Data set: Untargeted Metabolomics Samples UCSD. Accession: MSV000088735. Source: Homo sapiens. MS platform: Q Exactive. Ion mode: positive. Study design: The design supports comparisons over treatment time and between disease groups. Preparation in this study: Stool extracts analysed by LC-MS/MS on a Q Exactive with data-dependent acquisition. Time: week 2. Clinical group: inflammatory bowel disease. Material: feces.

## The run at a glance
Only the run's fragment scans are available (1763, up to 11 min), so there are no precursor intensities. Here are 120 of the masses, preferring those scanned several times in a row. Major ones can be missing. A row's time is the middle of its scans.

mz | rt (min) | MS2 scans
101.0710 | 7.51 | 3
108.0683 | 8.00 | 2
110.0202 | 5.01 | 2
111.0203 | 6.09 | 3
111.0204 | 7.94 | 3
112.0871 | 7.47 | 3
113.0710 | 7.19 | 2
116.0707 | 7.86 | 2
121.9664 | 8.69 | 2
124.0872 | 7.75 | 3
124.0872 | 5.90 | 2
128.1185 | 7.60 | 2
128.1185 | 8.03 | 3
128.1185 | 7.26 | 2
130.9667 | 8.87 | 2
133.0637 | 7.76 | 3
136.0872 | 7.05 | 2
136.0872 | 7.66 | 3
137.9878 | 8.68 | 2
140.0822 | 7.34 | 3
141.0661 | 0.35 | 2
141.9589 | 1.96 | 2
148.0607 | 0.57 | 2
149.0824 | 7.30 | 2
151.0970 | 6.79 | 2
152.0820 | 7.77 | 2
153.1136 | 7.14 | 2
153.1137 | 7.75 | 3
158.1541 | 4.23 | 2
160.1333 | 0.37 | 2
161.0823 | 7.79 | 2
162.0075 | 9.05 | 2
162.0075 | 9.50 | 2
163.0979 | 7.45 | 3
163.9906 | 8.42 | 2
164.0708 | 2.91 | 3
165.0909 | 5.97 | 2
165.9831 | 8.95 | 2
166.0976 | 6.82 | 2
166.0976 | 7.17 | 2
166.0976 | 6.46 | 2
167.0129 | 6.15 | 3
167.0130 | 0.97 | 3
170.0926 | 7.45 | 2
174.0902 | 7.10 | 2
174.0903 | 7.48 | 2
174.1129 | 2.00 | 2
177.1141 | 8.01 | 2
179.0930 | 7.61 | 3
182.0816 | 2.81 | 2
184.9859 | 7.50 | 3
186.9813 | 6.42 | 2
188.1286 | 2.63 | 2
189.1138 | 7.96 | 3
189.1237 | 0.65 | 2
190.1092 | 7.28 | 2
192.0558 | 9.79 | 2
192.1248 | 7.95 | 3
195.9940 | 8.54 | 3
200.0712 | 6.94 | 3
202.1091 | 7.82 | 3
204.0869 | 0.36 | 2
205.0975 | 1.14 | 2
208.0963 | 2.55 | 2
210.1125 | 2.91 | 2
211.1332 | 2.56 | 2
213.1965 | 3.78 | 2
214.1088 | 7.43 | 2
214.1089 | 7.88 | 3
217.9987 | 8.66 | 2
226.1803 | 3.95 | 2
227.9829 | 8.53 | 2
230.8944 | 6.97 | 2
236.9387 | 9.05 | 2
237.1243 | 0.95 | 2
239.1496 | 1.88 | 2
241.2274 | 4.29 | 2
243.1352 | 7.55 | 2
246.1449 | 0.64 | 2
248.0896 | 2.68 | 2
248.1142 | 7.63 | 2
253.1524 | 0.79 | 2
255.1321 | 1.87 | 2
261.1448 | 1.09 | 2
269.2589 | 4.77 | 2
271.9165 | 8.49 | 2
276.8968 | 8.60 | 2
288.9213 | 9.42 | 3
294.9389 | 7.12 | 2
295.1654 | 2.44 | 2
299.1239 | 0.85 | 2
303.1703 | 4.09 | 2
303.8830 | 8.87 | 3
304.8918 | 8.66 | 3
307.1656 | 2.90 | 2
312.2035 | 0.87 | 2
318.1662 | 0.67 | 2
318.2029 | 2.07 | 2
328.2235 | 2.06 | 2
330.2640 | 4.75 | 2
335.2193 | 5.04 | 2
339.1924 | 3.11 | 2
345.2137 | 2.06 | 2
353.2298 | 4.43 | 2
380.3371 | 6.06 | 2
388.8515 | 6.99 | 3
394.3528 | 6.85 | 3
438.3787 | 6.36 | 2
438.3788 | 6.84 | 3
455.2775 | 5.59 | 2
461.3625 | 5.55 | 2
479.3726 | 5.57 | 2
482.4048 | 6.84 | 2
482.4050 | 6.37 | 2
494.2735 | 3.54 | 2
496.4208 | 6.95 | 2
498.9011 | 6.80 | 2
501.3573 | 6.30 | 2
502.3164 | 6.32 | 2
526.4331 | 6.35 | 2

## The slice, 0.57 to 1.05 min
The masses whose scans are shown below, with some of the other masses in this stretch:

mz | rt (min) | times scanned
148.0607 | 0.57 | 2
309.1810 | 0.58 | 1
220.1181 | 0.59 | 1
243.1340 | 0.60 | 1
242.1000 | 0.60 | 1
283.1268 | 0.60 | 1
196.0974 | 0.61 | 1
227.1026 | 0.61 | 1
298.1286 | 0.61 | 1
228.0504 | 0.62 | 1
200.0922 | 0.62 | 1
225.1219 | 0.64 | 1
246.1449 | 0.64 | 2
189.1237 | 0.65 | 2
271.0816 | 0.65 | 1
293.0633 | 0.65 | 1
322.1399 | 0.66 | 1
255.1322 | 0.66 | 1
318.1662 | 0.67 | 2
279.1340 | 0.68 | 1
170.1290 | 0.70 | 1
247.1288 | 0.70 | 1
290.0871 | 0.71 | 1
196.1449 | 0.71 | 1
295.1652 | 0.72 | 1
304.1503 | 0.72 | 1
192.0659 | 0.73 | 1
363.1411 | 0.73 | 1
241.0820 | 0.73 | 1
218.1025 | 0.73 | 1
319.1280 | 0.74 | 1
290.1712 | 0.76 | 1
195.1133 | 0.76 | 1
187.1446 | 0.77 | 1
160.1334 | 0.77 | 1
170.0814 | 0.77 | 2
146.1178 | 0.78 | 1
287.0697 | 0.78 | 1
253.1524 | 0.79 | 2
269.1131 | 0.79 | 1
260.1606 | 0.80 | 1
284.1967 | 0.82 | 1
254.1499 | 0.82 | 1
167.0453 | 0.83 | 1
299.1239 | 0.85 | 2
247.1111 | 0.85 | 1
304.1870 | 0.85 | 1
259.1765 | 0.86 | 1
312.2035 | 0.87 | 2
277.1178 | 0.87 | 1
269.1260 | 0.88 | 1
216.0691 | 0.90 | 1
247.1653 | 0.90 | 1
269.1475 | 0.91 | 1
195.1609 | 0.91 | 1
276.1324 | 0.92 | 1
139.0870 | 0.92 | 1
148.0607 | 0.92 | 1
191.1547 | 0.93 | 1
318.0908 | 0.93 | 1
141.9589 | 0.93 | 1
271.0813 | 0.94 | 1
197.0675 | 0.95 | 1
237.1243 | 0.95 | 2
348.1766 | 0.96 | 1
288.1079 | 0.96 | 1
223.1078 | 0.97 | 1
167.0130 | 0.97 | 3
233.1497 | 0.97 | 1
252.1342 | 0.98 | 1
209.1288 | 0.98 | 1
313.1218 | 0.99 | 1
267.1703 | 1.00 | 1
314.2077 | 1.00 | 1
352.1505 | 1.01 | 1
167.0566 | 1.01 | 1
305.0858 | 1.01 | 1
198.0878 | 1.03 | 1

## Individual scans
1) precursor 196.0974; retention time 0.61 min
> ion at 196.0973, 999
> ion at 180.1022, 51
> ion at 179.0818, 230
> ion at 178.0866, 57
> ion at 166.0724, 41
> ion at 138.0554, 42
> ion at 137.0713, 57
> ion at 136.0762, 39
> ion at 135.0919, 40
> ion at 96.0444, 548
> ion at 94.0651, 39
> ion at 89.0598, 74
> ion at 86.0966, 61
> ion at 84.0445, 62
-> Composition C10H14NO3+; not identified further. Estimated probability 0.97.
Peaks:
  196.0973: precursor
  178.0866: C10H12NO2+ (loss of H2O)
  138.0554: C7H8NO2+ (loss of C3H6O)
  136.0762: C8H10NO+ (loss of C2H4O2)
  96.0444: C5H6NO+ (loss of C5H8O2)
  94.0651: C6H8N+ (loss of C4H6O3)
  89.0598: C4H9O2+ (loss of C6H5NO)
  84.0445: C4H6NO+ (loss of C6H8O2)

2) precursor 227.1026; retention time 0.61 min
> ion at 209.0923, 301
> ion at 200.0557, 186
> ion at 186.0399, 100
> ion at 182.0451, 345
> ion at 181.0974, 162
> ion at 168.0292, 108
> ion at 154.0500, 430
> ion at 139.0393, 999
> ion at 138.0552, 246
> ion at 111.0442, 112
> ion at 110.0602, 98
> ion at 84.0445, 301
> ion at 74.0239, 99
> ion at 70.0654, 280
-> Ion C10H15N2O4+, likely [M+H]+ of C10H14N2O4; structure open. Estimated probability 0.93. Likely class: Carboxylic acids and derivatives.
Peaks:
  209.0923: C10H13N2O3+ (loss of H2O)
  182.0451: C8H8NO4+ (loss of C2H7N)
  181.0974: C9H13N2O2+ (loss of CH2O2)
  168.0292: C7H6NO4+ (loss of C3H9N)
  154.0500: C7H8NO3+ (loss of C3H7NO)
  139.0393: C7H7O3+ (loss of C3H8N2O)
  138.0552: C7H8NO2+ (loss of C3H7NO2)
  111.0442: C6H7O2+ (loss of C4H8N2O2)
  110.0602: C6H8NO+ (loss of C4H7NO3)
  84.0445: C4H6NO+ (loss of C6H9NO3)
  74.0239: C2H4NO2+ (loss of C8H11NO2)
  70.0654: C4H8N+ (loss of C6H7NO4)

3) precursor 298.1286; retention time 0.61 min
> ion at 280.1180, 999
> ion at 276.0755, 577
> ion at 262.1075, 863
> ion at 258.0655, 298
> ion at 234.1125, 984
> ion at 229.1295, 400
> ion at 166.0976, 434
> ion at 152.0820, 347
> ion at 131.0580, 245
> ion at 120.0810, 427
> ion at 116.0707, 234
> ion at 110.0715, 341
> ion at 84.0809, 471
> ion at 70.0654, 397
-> Ion C14H20NO6+, likely [M+H]+ of C14H19NO6; structure open. Estimated probability 0.95.
Peaks:
  280.1180: C14H18NO5+ (loss of H2O)
  262.1075: C14H16NO4+ (loss of 2 H2O)
  234.1125: C13H16NO3+ (loss of CH2O2 + H2O)
  120.0810: C8H10N+ (loss of C6H10O6)
  116.0707: C5H10NO2+ (loss of C9H10O4)
  84.0809: C5H10N+
  70.0654: C4H8N+
Possible structures for C14H19NO6 [M+H]+ (probability):
  O=C(O)C(Cc1ccccc1)NCC(=O)C(O)C(O)CO: 0.09
  O=C(O)C(Cc1ccccc1)NCC1(O)OCC(O)C1O: 0.06
  not listed: 0.85

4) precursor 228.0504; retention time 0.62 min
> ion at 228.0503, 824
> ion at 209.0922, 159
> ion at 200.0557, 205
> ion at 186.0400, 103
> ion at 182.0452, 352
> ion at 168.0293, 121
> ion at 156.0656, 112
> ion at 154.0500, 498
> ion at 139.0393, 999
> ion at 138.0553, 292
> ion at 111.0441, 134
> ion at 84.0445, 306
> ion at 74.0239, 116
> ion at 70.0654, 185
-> Ion formula probably C9H10NO6+. Estimated probability 0.76.
Peaks:
  228.0503: precursor
  200.0557: C8H10NO5+ (loss of CO)
  186.0400: C7H8NO5+ (loss of C2H2O)
  182.0452: C8H8NO4+ (loss of CH2O2)
  168.0293: C7H6NO4+ (loss of C2H4O2)
  156.0656: C7H10NO3+ (loss of C2O3)
  154.0500: C7H8NO3+ (loss of C2H2O3)
  139.0393: C7H7O3+ (loss of C2H3NO3)
  138.0553: C7H8NO2+ (loss of C2H2O4)
  111.0441: C6H7O2+ (loss of C3H3NO4)
  84.0445: C4H6NO+ (loss of C5H4O5)
  74.0239: C2H4NO2+ (loss of C7H6O4)

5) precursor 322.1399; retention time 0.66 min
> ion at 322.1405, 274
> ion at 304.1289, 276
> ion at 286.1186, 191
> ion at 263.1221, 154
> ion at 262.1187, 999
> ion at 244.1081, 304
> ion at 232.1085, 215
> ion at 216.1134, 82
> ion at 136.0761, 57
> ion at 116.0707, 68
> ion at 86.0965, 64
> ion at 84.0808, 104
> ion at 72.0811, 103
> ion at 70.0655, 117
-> Ion C15H20N3O5+, likely [M+H]+ of C15H19N3O5; structure open. Estimated probability 0.93.
Peaks:
  322.1405: precursor
  304.1289: C15H18N3O4+ (loss of H2O)
  286.1186: C15H16N3O3+ (loss of 2 H2O)
  262.1187: C13H16N3O3+ (loss of C2H4O2)
  244.1081: C13H14N3O2+ (loss of C2H6O3)
  232.1085: C12H14N3O2+ (loss of C3H6O3)
  216.1134: C12H14N3O+ (loss of C3H6O4)
  136.0761: C8H10NO+ (loss of C7H10N2O4)
  116.0707: C5H10NO2+
  86.0965: C5H12N+
  84.0808: C5H10N+
  72.0811: C4H10N+
  70.0655: C4H8N+

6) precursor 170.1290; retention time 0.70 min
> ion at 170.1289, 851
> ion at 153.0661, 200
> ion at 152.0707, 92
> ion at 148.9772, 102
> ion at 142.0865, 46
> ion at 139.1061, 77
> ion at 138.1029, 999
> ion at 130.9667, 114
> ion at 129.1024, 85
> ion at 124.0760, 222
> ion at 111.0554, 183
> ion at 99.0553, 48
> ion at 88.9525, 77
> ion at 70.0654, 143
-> Ion formula probably C8H16N3O+. Estimated probability 0.77.
Peaks:
  170.1289: precursor
  138.1029: C7H12N3+ (loss of CH4O)
  129.1024: C6H13N2O+ (loss of C2H3N)
  124.0760: C7H10NO+ (loss of CH6N2)
  111.0554: C5H7N2O+ (loss of C3H9N)
  99.0553: C4H7N2O+ (loss of C4H9N)
  70.0654: C4H8N+ (loss of C4H8N2O)

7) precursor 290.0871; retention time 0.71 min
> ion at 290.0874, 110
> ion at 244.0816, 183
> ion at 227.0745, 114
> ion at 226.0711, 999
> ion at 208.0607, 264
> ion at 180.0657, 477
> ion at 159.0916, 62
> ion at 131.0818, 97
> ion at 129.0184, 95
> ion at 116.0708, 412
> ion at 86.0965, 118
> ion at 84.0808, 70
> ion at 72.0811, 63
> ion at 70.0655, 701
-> Composition C11H16NO8+; not identified further. Estimated probability 1.00. Likely class: Carboxylic acids and derivatives.
Peaks:
  290.0874: precursor
  244.0816: C10H14NO6+ (loss of CH2O2)
  226.0711: C10H12NO5+ (loss of CH2O2 + H2O)
  208.0607: C10H10NO4+
  180.0657: C9H10NO3+ (loss of C2H6O5)
  129.0184: C5H5O4+ (loss of C6H11NO4)
  116.0708: C5H10NO2+ (loss of C6H6O6)
  86.0965: C5H12N+
  84.0808: C5H10N+
  72.0811: C4H10N+
  70.0655: C4H8N+

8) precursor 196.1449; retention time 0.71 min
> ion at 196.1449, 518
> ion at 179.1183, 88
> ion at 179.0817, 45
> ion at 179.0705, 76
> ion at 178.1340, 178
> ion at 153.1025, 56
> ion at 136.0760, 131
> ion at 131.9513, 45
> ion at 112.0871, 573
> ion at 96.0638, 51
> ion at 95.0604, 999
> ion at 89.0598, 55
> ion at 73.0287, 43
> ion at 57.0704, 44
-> Ion C10H18N3O+, likely [M+H]+ of C10H17N3O; structure open. Estimated probability 0.95.
Peaks:
  196.1449: precursor
  179.1183: C10H15N2O+ (loss of NH3)
  178.1340: C10H16N3+ (loss of H2O)
  153.1025: C8H13N2O+ (loss of C2H5N)
  136.0760: C8H10NO+ (loss of C2H8N2)
  112.0871: C5H10N3+ (loss of C5H8O)
  95.0604: C5H7N2+ (loss of C5H11NO)
  57.0704: C4H9+ (loss of C6H9N3O)

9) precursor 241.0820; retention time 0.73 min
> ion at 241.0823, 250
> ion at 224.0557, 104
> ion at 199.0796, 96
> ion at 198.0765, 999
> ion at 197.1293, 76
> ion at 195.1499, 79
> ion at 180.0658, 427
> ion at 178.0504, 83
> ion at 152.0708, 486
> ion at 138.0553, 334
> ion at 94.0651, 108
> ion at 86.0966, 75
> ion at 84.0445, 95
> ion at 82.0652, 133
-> Ion C10H13N2O5+, likely [M+H]+ of C10H12N2O5; structure open. Estimated probability 0.82.
Peaks:
  241.0823: precursor
  224.0557: C10H10NO5+ (loss of NH3)
  198.0765: C9H12NO4+ (loss of HNCO)
  180.0658: C9H10NO3+ (loss of CH3NO2)
  178.0504: C9H8NO3+ (loss of CH5NO2)
  152.0708: C8H10NO2+ (loss of C2H3NO3)
  138.0553: C7H8NO2+ (loss of C3H5NO3)
  94.0651: C6H8N+ (loss of C4H5NO5)
  84.0445: C4H6NO+ (loss of C6H7NO4)
  82.0652: C5H8N+ (loss of C5H5NO5)

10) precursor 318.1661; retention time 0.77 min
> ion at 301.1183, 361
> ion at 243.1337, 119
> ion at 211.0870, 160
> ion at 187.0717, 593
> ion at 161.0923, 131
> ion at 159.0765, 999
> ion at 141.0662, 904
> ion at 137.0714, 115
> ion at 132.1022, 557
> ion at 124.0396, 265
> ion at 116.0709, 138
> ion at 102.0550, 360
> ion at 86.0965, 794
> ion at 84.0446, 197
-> Ion C13H24N3O6+, likely [M+H]+ of C13H23N3O6; structure open. Estimated probability 0.98.
Peaks:
  243.1337: C11H19N2O4+ (loss of C2H5NO2)
  187.0717: C7H11N2O4+ (loss of C6H13NO2)
  161.0923: C6H13N2O3+ (loss of C7H11NO3)
  159.0765: C6H11N2O3+ (loss of C7H13NO3)
  141.0662: C6H9N2O2+ (loss of C7H15NO4)
  137.0714: C7H9N2O+ (loss of C6H15NO5)
  132.1022: C6H14NO2+ (loss of C7H10N2O4)
  124.0396: C6H6NO2+ (loss of C7H18N2O4)
  116.0709: C5H10NO2+
  102.0550: C4H8NO2+
  86.0965: C5H12N+
  84.0446: C4H6NO+
Possible structures for C13H23N3O6 [M+H]+ (probability):
  Gly-Glu-Ile, CCC(C)C(NC(=O)C(CCC(=O)O)NC(=O)CN)C(=O)O: 0.10
  Gly-Glu-Leu, CC(C)CC(NC(=O)C(CCC(=O)O)NC(=O)CN)C(=O)O: 0.09
  not listed: 0.81

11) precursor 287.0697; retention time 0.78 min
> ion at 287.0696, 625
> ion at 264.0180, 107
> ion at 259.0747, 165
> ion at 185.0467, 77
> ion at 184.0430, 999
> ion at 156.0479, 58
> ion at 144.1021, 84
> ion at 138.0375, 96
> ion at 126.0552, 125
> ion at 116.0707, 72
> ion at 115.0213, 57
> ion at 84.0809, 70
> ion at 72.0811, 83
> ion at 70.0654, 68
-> Composition C11H15N2O5S+; not identified further. Estimated probability 0.99.
Peaks:
  287.0696: precursor
  259.0747: C10H15N2O4S+ (loss of CO)
  184.0430: C8H10NO2S+ (loss of C3H5NO3)
  156.0479: C7H10NOS+ (loss of C4H5NO4)
  138.0375: C7H8NS+ (loss of C4H7NO5)
  126.0552: C6H8NO2+ (loss of C5H7NO3S)
  116.0707: C5H10NO2+ (loss of C6H5NO3S)
  115.0213: C5H7OS+ (loss of C6H8N2O4)
  84.0809: C5H10N+
  72.0811: C4H10N+
  70.0654: C4H8N+

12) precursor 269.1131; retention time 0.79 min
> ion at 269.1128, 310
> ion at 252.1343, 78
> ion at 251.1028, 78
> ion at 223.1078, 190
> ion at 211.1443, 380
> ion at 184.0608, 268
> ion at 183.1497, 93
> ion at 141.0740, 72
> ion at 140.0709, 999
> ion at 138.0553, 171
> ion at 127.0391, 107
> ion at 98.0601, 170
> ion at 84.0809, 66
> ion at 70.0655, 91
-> Mass differences fit CH2O2 to 223.1078, C5H7NO3 to 140.0709. Low-mass fragments fit 140.0709 C7H10NO2+, 138.0553 C7H8NO2+, 127.0391 C6H7O3+, 98.0601 C5H8NO+, 84.0809 C5H10N+, 70.0655 C4H8N+.

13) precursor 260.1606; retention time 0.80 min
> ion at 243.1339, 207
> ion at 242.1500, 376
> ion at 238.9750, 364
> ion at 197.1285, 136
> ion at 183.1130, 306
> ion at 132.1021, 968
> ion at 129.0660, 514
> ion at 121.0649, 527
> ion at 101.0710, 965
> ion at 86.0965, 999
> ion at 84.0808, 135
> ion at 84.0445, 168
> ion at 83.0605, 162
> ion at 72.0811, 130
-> Ion C11H22N3O4+, likely [M+H]+ of C11H21N3O4; structure open. Estimated probability 0.97.
Peaks:
  243.1339: C11H19N2O4+ (loss of NH3)
  242.1500: C11H20N3O3+ (loss of H2O)
  197.1285: C10H17N2O2+ (loss of CH5NO2)
  183.1130: C9H15N2O2+ (loss of C2H7NO2)
  132.1021: C6H14NO2+ (loss of C5H8N2O2)
  129.0660: C5H9N2O2+ (loss of C6H13NO2)
  121.0649: C8H9O+
  101.0710: C4H9N2O+ (loss of C7H13NO3)
  86.0965: C5H12N+ (loss of C6H10N2O4)
  84.0808: C5H10N+ (loss of C6H12N2O4)
  84.0445: C4H6NO+ (loss of C7H16N2O3)
  83.0605: C4H7N2+ (loss of C7H15NO4)
  72.0811: C4H10N+ (loss of C7H12N2O4)

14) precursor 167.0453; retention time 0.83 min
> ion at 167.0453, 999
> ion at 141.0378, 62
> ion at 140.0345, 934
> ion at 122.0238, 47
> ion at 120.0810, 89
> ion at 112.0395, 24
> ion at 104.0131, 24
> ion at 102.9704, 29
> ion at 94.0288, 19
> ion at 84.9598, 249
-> Ion C7H7N2O3+, likely [M+H]+ of C7H6N2O3; structure open. Estimated probability 0.99.
Peaks:
  167.0453: precursor
  140.0345: C6H6NO3+ (loss of HCN)
  122.0238: C6H4NO2+ (loss of CH3NO)
Possible structures for C7H6N2O3 [M+H]+ (probability):
  6-carbamoylpyridine-2-carboxylic acid, NC(=O)c1cccc(C(=O)O)n1: 0.12
  2-carbamoylpyridine-4-carboxylic acid, NC(=O)c1cc(C(=O)O)ccn1: 0.08
  not listed: 0.80

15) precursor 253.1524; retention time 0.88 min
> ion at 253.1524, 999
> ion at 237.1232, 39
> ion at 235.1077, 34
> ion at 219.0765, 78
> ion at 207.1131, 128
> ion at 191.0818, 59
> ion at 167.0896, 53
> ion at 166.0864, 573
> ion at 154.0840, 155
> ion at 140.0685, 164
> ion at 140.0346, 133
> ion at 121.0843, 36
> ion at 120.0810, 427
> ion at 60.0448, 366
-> Ion C11H22N2NaO3+, likely [M+Na]+ of C11H22N2O3; structure open. Estimated probability 0.97. Likely class: Carboxylic acids and derivatives.
Peaks:
  253.1524: precursor
  166.0864: C9H12NO2+
  154.0840: C6H13NNaO2+ (loss of C5H9NO)
  140.0685: C5H11NNaO2+ (loss of C6H11NO)
  120.0810: C8H10N+
  60.0448: C2H6NO+ (loss of C9H16NNaO2)
Possible structures for C11H22N2O3 [M+Na]+ (probability):
  ValylIsoleucine, CCC(C)C(NC(=O)C(N)C(C)C)C(=O)O: 0.05
  Valylleucine, CC(C)CC(NC(=O)C(N)C(C)C)C(=O)O: 0.04
  H-Ile-Val-OH, CCC(C)C(N)C(=O)NC(C(=O)O)C(C)C: 0.03
  Leucylvaline, CC(C)CC(N)C(=O)NC(C(=O)O)C(C)C: 0.03
  not listed: 0.85

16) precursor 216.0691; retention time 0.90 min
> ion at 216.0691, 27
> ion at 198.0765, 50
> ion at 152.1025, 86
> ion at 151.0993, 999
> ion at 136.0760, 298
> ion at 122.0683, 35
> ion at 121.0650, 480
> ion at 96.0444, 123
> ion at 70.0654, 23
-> Ion C9H14NO3S+, likely [M+H]+ of C9H13NO3S; structure open. Estimated probability 0.83.
Peaks:
  216.0691: precursor
  151.0993: C9H13NO+•
  136.0760: C8H10NO+ (loss of CH4O2S)
  121.0650: C8H9O+ (loss of CH5NO2S)
  96.0444: C5H6NO+ (loss of C4H8O2S)
Possible structures for C9H13NO3S [M+H]+ (probability):
  (4-methoxy-3,5-dimethyl-2-pyridinyl)methanesulfinic acid, COc1c(C)cnc(CS(=O)O)c1C: 0.11
  not listed: 0.89

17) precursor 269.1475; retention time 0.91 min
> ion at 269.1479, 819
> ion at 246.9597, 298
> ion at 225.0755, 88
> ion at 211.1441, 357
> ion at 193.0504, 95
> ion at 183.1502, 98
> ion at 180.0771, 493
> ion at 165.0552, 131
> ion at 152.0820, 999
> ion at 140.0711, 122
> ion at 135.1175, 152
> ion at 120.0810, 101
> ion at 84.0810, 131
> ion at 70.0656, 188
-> Ion C11H22N2NaO4+, likely [M+Na]+ of C11H22N2O4; structure open. Another ion of the same compound would help confirm this. Estimated probability 0.90.
Peaks:
  269.1479: precursor
  211.1441: C11H19N2O2+
  183.1502: C10H19N2O+ (loss of CH3NaO3)
  140.0711: C7H10NO2+
  135.1175: C10H15+
  120.0810: C8H10N+
  84.0810: C5H10N+ (loss of C6H12NNaO4)
  70.0656: C4H8N+ (loss of C7H14NNaO4)

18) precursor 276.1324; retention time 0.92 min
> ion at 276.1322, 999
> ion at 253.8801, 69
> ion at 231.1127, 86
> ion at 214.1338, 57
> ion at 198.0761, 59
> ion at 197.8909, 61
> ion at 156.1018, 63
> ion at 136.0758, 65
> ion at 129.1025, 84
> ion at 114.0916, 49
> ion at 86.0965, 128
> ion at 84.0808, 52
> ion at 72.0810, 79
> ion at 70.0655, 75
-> Ion C12H19N3NaO3+, likely [M+Na]+ of C12H19N3O3; structure open. Another ion of the same compound would help confirm this. Estimated probability 0.75.
Peaks:
  276.1322: precursor
  156.1018: C8H14NO2+ (loss of C4H5N2NaO)
  136.0758: C8H10NO+ (loss of C4H9N2NaO2)
  129.1025: C6H13N2O+ (loss of C6H6NNaO2)
  114.0916: C6H12NO+ (loss of C6H7N2NaO2)
  86.0965: C5H12N+ (loss of C7H7N2NaO3)
  84.0808: C5H10N+ (loss of C7H9N2NaO3)
  72.0810: C4H10N+
  70.0655: C4H8N+

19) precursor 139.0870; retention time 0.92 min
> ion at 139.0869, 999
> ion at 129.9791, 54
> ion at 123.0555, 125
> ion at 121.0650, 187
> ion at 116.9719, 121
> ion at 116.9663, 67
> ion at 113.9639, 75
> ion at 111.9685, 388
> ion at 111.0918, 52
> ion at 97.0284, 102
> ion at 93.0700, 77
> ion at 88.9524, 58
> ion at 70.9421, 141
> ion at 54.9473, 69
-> Ion formula probably C7H11N2O+. This scan alone may not settle the call.

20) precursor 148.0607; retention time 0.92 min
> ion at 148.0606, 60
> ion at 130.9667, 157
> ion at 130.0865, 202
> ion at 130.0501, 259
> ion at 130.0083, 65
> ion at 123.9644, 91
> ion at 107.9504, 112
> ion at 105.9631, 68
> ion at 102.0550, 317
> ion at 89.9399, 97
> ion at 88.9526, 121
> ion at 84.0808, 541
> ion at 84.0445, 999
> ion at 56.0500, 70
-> Best structure, with high confidence: glutamic acid, NC(CCC(=O)O)C(=O)O (C5H9NO4, [M+H]+). Estimated probability 0.95. Likely class: Carboxylic acids and derivatives.
Peaks:
  148.0606: precursor
  130.0501: C5H8NO3+ (loss of H2O)
  102.0550: C4H8NO2+ (loss of CH2O2)
  84.0445: C4H6NO+ (loss of CH2O2 + H2O)
  56.0500: C3H6N+ (loss of C2H4O4)
Possible structures for C5H9NO4 [M+H]+ (probability):
  glutamic acid, NC(CCC(=O)O)C(=O)O: 0.95
  not listed: 0.05

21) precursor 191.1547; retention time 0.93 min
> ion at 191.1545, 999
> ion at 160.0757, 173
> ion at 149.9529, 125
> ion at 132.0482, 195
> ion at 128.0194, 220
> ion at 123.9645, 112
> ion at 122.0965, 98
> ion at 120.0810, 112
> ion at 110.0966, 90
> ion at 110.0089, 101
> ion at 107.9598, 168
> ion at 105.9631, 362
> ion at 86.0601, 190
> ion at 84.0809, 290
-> Ion formula probably C12H19N2+. The call may need more than this one scan. Some main peaks are unassigned, so the spectrum may be mixed.

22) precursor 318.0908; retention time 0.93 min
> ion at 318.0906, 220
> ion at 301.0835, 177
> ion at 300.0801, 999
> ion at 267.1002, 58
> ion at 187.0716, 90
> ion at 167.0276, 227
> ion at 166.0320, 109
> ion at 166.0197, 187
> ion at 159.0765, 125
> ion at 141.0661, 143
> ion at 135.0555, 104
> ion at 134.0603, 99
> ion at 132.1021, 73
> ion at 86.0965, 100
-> Ion C15H16N3O3S+, likely [M+H]+ of C15H15N3O3S; structure open. Estimated probability 0.86.
Peaks:
  318.0906: precursor
  300.0801: C15H14N3O2S+ (loss of H2O)
  167.0276: C7H7N2OS+ (loss of C8H9NO2)
  166.0320: C8H8NOS+ (loss of C7H8N2O2)
  166.0197: C7H6N2OS+•
  159.0765: C6H11N2O3+ (loss of C9H5NS)
  141.0661: C6H9N2O2+ (loss of C9H7NOS)
  135.0555: C7H7N2O+ (loss of C8H9NO2S)
  134.0603: C8H8NO+ (loss of C7H8N2O2S)
Possible structures for C15H15N3O3S [M+H]+ (probability):
  Cc1c(CSc2nc3ccc(O)cc3[nH]2)[nH]cc(CO)c1=O (in silico): 0.10
  not listed: 0.90

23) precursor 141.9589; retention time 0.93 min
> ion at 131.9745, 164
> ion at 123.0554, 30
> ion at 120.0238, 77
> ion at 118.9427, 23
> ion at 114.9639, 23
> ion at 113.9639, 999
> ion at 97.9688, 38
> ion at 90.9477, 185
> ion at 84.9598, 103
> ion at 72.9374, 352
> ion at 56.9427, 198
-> Reads as inorganic or metal-containing ion. Estimated probability 0.80.

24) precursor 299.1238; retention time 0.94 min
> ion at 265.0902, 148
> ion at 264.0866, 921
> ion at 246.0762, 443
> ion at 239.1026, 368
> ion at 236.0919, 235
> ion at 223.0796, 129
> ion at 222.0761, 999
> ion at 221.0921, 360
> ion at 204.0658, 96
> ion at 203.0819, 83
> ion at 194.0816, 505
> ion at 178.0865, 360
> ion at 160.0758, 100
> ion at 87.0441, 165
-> Composition C13H19N2O6+; not identified further. Estimated probability 0.94.
Peaks:
  264.0866: C13H14NO5+ (loss of H2O + NH3)
  246.0762: C13H12NO4+ (loss of 2 H2O + NH3)
  239.1026: C11H15N2O4+ (loss of C2H4O2)
  236.0919: C12H14NO4+ (loss of CH5NO2)
  222.0761: C11H12NO4+ (loss of C2H7NO2)
  221.0921: C11H13N2O3+ (loss of C2H6O3)
  204.0658: C11H10NO3+
  203.0819: C11H11N2O2+
  194.0816: C10H12NO3+ (loss of C3H7NO3)
  178.0865: C10H12NO2+ (loss of C3H7NO4)
  160.0758: C10H10NO+ (loss of C3H9NO5)
  87.0441: C4H7O2+

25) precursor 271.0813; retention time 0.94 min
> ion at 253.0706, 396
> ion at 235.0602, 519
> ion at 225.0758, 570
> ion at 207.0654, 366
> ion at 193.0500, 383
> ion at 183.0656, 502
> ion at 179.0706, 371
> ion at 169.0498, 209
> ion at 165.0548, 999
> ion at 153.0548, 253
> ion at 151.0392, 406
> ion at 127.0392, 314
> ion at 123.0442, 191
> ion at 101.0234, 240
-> Composition C12H15O7+; not identified further. Estimated probability 1.00.
Peaks:
  253.0706: C12H13O6+ (loss of H2O)
  235.0602: C12H11O5+ (loss of 2 H2O)
  225.0758: C11H13O5+ (loss of CH2O2)
  207.0654: C11H11O4+ (loss of CH2O2 + H2O)
  193.0500: C10H9O4+ (loss of C2H6O3)
  183.0656: C9H11O4+ (loss of C3H4O3)
  179.0706: C10H11O3+ (loss of C2H4O4)
  169.0498: C8H9O4+ (loss of C4H6O3)
  165.0548: C9H9O3+ (loss of C3H6O4)
  153.0548: C8H9O3+ (loss of C4H6O4)
  151.0392: C8H7O3+ (loss of C4H8O4)
  127.0392: C6H7O3+ (loss of C6H8O4)
  123.0442: C7H7O2+ (loss of C5H8O5)
  101.0234: C4H5O3+ (loss of C8H10O4)

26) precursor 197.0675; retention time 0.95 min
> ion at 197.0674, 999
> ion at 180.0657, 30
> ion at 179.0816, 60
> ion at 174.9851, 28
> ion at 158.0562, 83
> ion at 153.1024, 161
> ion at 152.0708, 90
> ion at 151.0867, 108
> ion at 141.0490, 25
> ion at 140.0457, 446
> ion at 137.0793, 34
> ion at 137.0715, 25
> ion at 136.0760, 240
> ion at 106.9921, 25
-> Ion C7H9N4O3+, likely [M+H]+ of C7H8N4O3; structure open.

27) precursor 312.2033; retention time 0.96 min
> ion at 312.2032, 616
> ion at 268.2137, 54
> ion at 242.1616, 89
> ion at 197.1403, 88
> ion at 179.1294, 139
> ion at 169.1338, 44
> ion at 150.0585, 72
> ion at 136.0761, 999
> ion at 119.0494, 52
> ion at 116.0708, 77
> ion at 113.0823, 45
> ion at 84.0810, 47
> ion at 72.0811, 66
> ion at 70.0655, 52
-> Low-mass fragments fit 136.0761 C8H10NO+, 72.0811 C4H10N+, 70.0655 C4H8N+. Possible markers: 136.0761 (tyrosine immonium).

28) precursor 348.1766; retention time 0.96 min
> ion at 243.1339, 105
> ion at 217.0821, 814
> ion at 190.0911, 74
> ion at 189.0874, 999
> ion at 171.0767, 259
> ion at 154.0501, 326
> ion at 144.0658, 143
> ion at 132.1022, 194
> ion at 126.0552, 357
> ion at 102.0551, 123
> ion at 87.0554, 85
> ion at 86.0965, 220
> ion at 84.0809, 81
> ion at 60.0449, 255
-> Ion C14H26N3O7+, likely [M+H]+ of C14H25N3O7; structure open. Estimated probability 0.99. Likely class: Carboxylic acids and derivatives.
Peaks:
  243.1339: C11H19N2O4+ (loss of C3H7NO3)
  217.0821: C8H13N2O5+ (loss of C6H13NO2)
  189.0874: C7H13N2O4+ (loss of C7H13NO3)
  171.0767: C7H11N2O3+ (loss of C7H15NO4)
  154.0501: C7H8NO3+ (loss of C7H18N2O4)
  144.0658: C6H10NO3+
  132.1022: C6H14NO2+
  126.0552: C6H8NO2+
  102.0551: C4H8NO2+
  87.0554: C3H7N2O+
  86.0965: C5H12N+
  84.0809: C5H10N+
  60.0449: C2H6NO+
Possible structures for C14H25N3O7 [M+H]+ (probability):
  Ser-Glu-Leu, CC(C)CC(NC(=O)C(CCC(=O)O)NC(=O)C(N)CO)C(=O)O: 0.24
  Ser-Glu-Ile, CCC(C)C(NC(=O)C(CCC(=O)O)NC(=O)C(N)CO)C(=O)O: 0.07
  not listed: 0.69

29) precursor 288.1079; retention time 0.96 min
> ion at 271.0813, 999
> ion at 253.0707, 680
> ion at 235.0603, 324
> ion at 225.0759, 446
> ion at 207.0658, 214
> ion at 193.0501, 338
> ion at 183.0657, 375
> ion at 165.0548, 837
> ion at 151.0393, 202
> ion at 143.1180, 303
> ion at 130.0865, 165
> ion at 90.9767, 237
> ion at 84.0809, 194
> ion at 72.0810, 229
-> Composition C12H18NO7+; not identified further. Estimated probability 0.99.
Peaks:
  271.0813: C12H15O7+ (loss of NH3)
  253.0707: C12H13O6+ (loss of H2O + NH3)
  235.0603: C12H11O5+ (loss of 2 H2O + NH3)
  225.0759: C11H13O5+ (loss of CH5NO2)
  207.0658: C11H11O4+
  193.0501: C10H9O4+
  183.0657: C9H11O4+ (loss of C3H7NO3)
  165.0548: C9H9O3+ (loss of C3H9NO4)
  151.0393: C8H7O3+ (loss of C4H11NO4)

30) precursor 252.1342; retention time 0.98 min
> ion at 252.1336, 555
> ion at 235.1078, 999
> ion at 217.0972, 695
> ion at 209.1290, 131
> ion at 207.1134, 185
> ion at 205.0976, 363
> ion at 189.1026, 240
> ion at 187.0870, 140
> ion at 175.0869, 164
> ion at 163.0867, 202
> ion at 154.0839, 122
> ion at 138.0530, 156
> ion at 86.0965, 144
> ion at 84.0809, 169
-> Composition C12H18N3O3+; not identified further. Estimated probability 0.95.
Peaks:
  252.1336: precursor
  235.1078: C12H15N2O3+ (loss of NH3)
  217.0972: C12H13N2O2+ (loss of H2O + NH3)
  209.1290: C11H17N2O2+ (loss of HNCO)
  207.1134: C11H15N2O2+ (loss of CH3NO)
  205.0976: C11H13N2O2+ (loss of CH5NO)
  189.1026: C11H13N2O+ (loss of CH5NO2)
  187.0870: C11H11N2O+
  175.0869: C10H11N2O+ (loss of C2H7NO2)
  163.0867: C9H11N2O+ (loss of C3H7NO2)
  86.0965: C5H12N+ (loss of C7H6N2O3)
  84.0809: C5H10N+ (loss of C7H8N2O3)

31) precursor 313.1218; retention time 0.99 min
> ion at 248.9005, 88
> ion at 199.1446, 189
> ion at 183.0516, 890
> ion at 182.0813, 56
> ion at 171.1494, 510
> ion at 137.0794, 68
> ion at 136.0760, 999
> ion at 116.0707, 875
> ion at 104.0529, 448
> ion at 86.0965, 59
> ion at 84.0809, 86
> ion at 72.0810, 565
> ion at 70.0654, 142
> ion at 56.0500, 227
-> Tentatively Tyr-Met, CSCCC(NC(=O)C(N)Cc1ccc(O)cc1)C(=O)O or a related isomer (C14H20N2O4S, [M+H]+). Estimated probability 0.70.
Peaks:
  199.1446: C10H19N2O2+ (loss of C4H2O2S)
  182.0813: C9H12NO3+ (loss of C5H9NOS)
  136.0760: C8H10NO+ (loss of C6H11NO3S)
  116.0707: C5H10NO2+ (loss of C9H11NO2S)
  104.0529: C4H10NS+
  86.0965: C5H12N+
  84.0809: C5H10N+
  72.0810: C4H10N+
  70.0654: C4H8N+
  56.0500: C3H6N+

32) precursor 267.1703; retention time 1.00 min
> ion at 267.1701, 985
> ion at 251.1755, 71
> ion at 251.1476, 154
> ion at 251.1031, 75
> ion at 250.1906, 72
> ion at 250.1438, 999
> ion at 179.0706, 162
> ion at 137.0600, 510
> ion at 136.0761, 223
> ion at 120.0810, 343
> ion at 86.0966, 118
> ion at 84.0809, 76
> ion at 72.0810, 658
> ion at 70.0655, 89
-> [M+H]+ of C14H22N2O3, probably COc1cc(CCC(=O)NCCCCN)ccc1O. Estimated probability 0.72.
Peaks:
  267.1701: precursor
  250.1438: C14H20NO3+ (loss of NH3)
  179.0706: C10H11O3+ (loss of C4H12N2)
  137.0600: C8H9O2+ (loss of C6H14N2O)
  136.0761: C8H10NO+ (loss of C6H13NO2)
  120.0810: C8H10N+ (loss of C6H13NO3)
  86.0966: C5H12N+ (loss of C9H11NO3)
  84.0809: C5H10N+ (loss of C9H13NO3)
  72.0810: C4H10N+ (loss of C10H13NO3)
  70.0655: C4H8N+ (loss of C10H15NO3)
Possible structures for C14H22N2O3 [M+H]+ (probability):
  COc1cc(CCC(=O)NCCCCN)ccc1O: 0.72
  not listed: 0.28

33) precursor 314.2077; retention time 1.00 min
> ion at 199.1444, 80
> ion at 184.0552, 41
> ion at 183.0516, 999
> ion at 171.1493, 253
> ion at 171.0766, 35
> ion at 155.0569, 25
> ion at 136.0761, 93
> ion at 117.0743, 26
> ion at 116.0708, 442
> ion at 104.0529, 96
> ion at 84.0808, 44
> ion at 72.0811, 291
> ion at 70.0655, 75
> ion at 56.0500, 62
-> Ion formula probably C15H28N3O4+. This scan alone may not settle the call.

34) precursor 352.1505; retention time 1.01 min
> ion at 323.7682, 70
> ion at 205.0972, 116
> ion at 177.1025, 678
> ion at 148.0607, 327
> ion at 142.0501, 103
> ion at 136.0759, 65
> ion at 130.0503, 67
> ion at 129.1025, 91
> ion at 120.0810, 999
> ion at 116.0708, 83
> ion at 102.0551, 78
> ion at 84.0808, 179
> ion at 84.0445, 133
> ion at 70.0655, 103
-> Tentatively Gly-Phe-Glu, NCC(=O)NC(Cc1ccccc1)C(=O)NC(CCC(=O)O)C(=O)O or a related isomer (C16H21N3O6, [M+H]+). Estimated probability 0.61. Likely class: Carboxylic acids and derivatives.
Peaks:
  205.0972: C11H13N2O2+ (loss of C5H9NO4)
  177.1025: C10H13N2O+ (loss of C6H9NO5)
  148.0607: C5H10NO4+
  142.0501: C6H8NO3+
  136.0759: C8H10NO+
  130.0503: C5H8NO3+
  129.1025: C6H13N2O+
  120.0810: C8H10N+
  116.0708: C5H10NO2+
  102.0551: C4H8NO2+
  84.0808: C5H10N+
  84.0445: C4H6NO+
  70.0655: C4H8N+

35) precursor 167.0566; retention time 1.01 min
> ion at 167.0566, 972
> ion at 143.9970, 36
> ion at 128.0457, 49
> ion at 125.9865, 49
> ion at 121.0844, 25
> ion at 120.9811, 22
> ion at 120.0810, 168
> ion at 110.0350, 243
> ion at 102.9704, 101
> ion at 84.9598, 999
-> Ion formula probably C6H7N4O2+. Some main peaks are unassigned, so the spectrum may be mixed.

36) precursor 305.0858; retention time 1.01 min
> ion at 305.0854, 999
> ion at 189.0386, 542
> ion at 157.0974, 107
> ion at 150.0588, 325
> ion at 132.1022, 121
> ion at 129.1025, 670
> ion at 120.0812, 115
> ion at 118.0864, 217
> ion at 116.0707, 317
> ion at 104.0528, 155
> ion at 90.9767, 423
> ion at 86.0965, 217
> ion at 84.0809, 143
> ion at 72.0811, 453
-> Low-mass fragments fit 157.0974 C7H13N2O2+, 118.0864 C5H12NO2+, 116.0707 C5H10NO2+, 86.0965 C5H12N+, 84.0809 C5H10N+, 72.0811 C4H10N+. Possible markers: 86.0965 (leucine or isoleucine immonium), 84.0809 (lysine or pipecolate immonium).

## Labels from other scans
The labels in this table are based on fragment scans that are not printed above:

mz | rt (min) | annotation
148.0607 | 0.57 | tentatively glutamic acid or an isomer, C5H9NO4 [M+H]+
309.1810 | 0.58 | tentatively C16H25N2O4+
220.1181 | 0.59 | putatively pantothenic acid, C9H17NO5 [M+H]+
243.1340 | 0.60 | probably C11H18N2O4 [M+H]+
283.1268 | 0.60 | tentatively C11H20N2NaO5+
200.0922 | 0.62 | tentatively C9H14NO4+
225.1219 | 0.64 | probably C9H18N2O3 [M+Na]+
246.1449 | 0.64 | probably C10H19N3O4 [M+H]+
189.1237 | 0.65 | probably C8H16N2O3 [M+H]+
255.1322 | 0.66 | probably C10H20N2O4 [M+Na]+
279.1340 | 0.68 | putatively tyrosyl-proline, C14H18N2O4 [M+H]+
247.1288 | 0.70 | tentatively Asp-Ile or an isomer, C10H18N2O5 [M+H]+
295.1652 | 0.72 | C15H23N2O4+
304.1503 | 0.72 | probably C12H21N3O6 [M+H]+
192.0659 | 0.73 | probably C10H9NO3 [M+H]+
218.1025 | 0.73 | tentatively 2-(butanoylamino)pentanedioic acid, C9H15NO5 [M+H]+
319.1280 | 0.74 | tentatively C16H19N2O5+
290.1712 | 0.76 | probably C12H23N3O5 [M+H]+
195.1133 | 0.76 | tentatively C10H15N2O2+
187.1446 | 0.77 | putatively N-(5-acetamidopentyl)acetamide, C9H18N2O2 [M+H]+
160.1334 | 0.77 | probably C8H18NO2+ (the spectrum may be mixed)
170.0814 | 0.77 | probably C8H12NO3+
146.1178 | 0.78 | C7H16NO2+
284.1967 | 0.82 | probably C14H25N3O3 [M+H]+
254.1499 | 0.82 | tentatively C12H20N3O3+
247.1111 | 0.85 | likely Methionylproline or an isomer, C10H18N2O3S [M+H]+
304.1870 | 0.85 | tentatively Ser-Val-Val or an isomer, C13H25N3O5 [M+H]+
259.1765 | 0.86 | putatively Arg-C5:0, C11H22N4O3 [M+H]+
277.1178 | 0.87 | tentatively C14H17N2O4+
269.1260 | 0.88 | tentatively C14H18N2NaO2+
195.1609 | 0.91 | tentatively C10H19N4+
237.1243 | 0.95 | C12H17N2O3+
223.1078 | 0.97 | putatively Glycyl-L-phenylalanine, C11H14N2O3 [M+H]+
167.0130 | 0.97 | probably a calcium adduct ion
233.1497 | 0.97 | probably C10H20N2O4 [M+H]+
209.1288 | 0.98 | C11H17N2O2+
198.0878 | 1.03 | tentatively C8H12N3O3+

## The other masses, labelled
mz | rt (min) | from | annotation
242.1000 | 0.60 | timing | probably [M+Na]+ of the molecule that gives 220.1181 (putatively pantothenic acid)
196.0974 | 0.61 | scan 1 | C10H14NO3+
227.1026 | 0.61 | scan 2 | probably C10H14N2O4 [M+H]+
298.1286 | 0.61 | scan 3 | probably C14H19NO6 [M+H]+
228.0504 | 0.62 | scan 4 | tentatively C9H10NO6+
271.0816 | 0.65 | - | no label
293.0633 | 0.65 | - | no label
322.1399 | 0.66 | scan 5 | probably C15H19N3O5 [M+H]+
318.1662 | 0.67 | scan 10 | probably C13H23N3O6 [M+H]+
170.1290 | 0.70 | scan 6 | tentatively C8H16N3O+
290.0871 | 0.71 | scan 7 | C11H16NO8+
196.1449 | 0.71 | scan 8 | probably C10H17N3O [M+H]+
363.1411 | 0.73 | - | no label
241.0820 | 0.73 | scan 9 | probably C10H12N2O5 [M+H]+
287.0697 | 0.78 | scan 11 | C11H15N2O5S+
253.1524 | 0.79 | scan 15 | probably C11H22N2O3 [M+Na]+
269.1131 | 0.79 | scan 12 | no label
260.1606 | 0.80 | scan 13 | probably C11H21N3O4 [M+H]+
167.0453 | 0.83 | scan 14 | probably C7H6N2O3 [M+H]+
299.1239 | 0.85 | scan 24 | C13H19N2O6+
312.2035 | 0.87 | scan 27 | no label
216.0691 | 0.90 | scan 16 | probably C9H13NO3S [M+H]+
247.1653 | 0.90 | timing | probably [M+H]+ of the molecule that gives 269.1475 (C11H22N2O4)
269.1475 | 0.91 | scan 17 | probably C11H22N2O4 [M+Na]+
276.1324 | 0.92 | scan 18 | probably C12H19N3O3 [M+Na]+
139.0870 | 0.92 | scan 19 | tentatively C7H11N2O+
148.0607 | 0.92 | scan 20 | glutamic acid, C5H9NO4 [M+H]+
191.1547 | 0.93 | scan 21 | tentatively C12H19N2+ (the spectrum may be mixed)
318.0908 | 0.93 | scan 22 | probably C15H15N3O3S [M+H]+
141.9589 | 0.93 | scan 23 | probably an inorganic or metal-containing ion
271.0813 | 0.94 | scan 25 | C12H15O7+
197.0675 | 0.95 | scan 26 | probably C7H8N4O3 [M+H]+
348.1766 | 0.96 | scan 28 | probably C14H25N3O7 [M+H]+
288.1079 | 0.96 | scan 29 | C12H18NO7+
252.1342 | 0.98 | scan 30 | C12H18N3O3+
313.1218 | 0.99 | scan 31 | tentatively Tyr-Met or an isomer, C14H20N2O4S [M+H]+
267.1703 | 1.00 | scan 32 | likely COc1cc(CCC(=O)NCCCCN)ccc1O, C14H22N2O3 [M+H]+
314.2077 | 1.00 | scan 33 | tentatively C15H28N3O4+
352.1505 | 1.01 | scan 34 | tentatively Gly-Phe-Glu or an isomer, C16H21N3O6 [M+H]+
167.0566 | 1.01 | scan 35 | tentatively C6H7N4O2+ (the spectrum may be mixed)
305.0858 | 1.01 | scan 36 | no label

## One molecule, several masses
- At 0.59 min, 2 masses probably come from one molecule, putatively pantothenic acid (C9H17NO5): 220.1181 [M+H]+ and 242.1000 [M+Na]+.
- At 0.91 min, 2 masses probably come from one molecule, C11H22N2O4: 269.1475 [M+Na]+ and 247.1653 [M+H]+.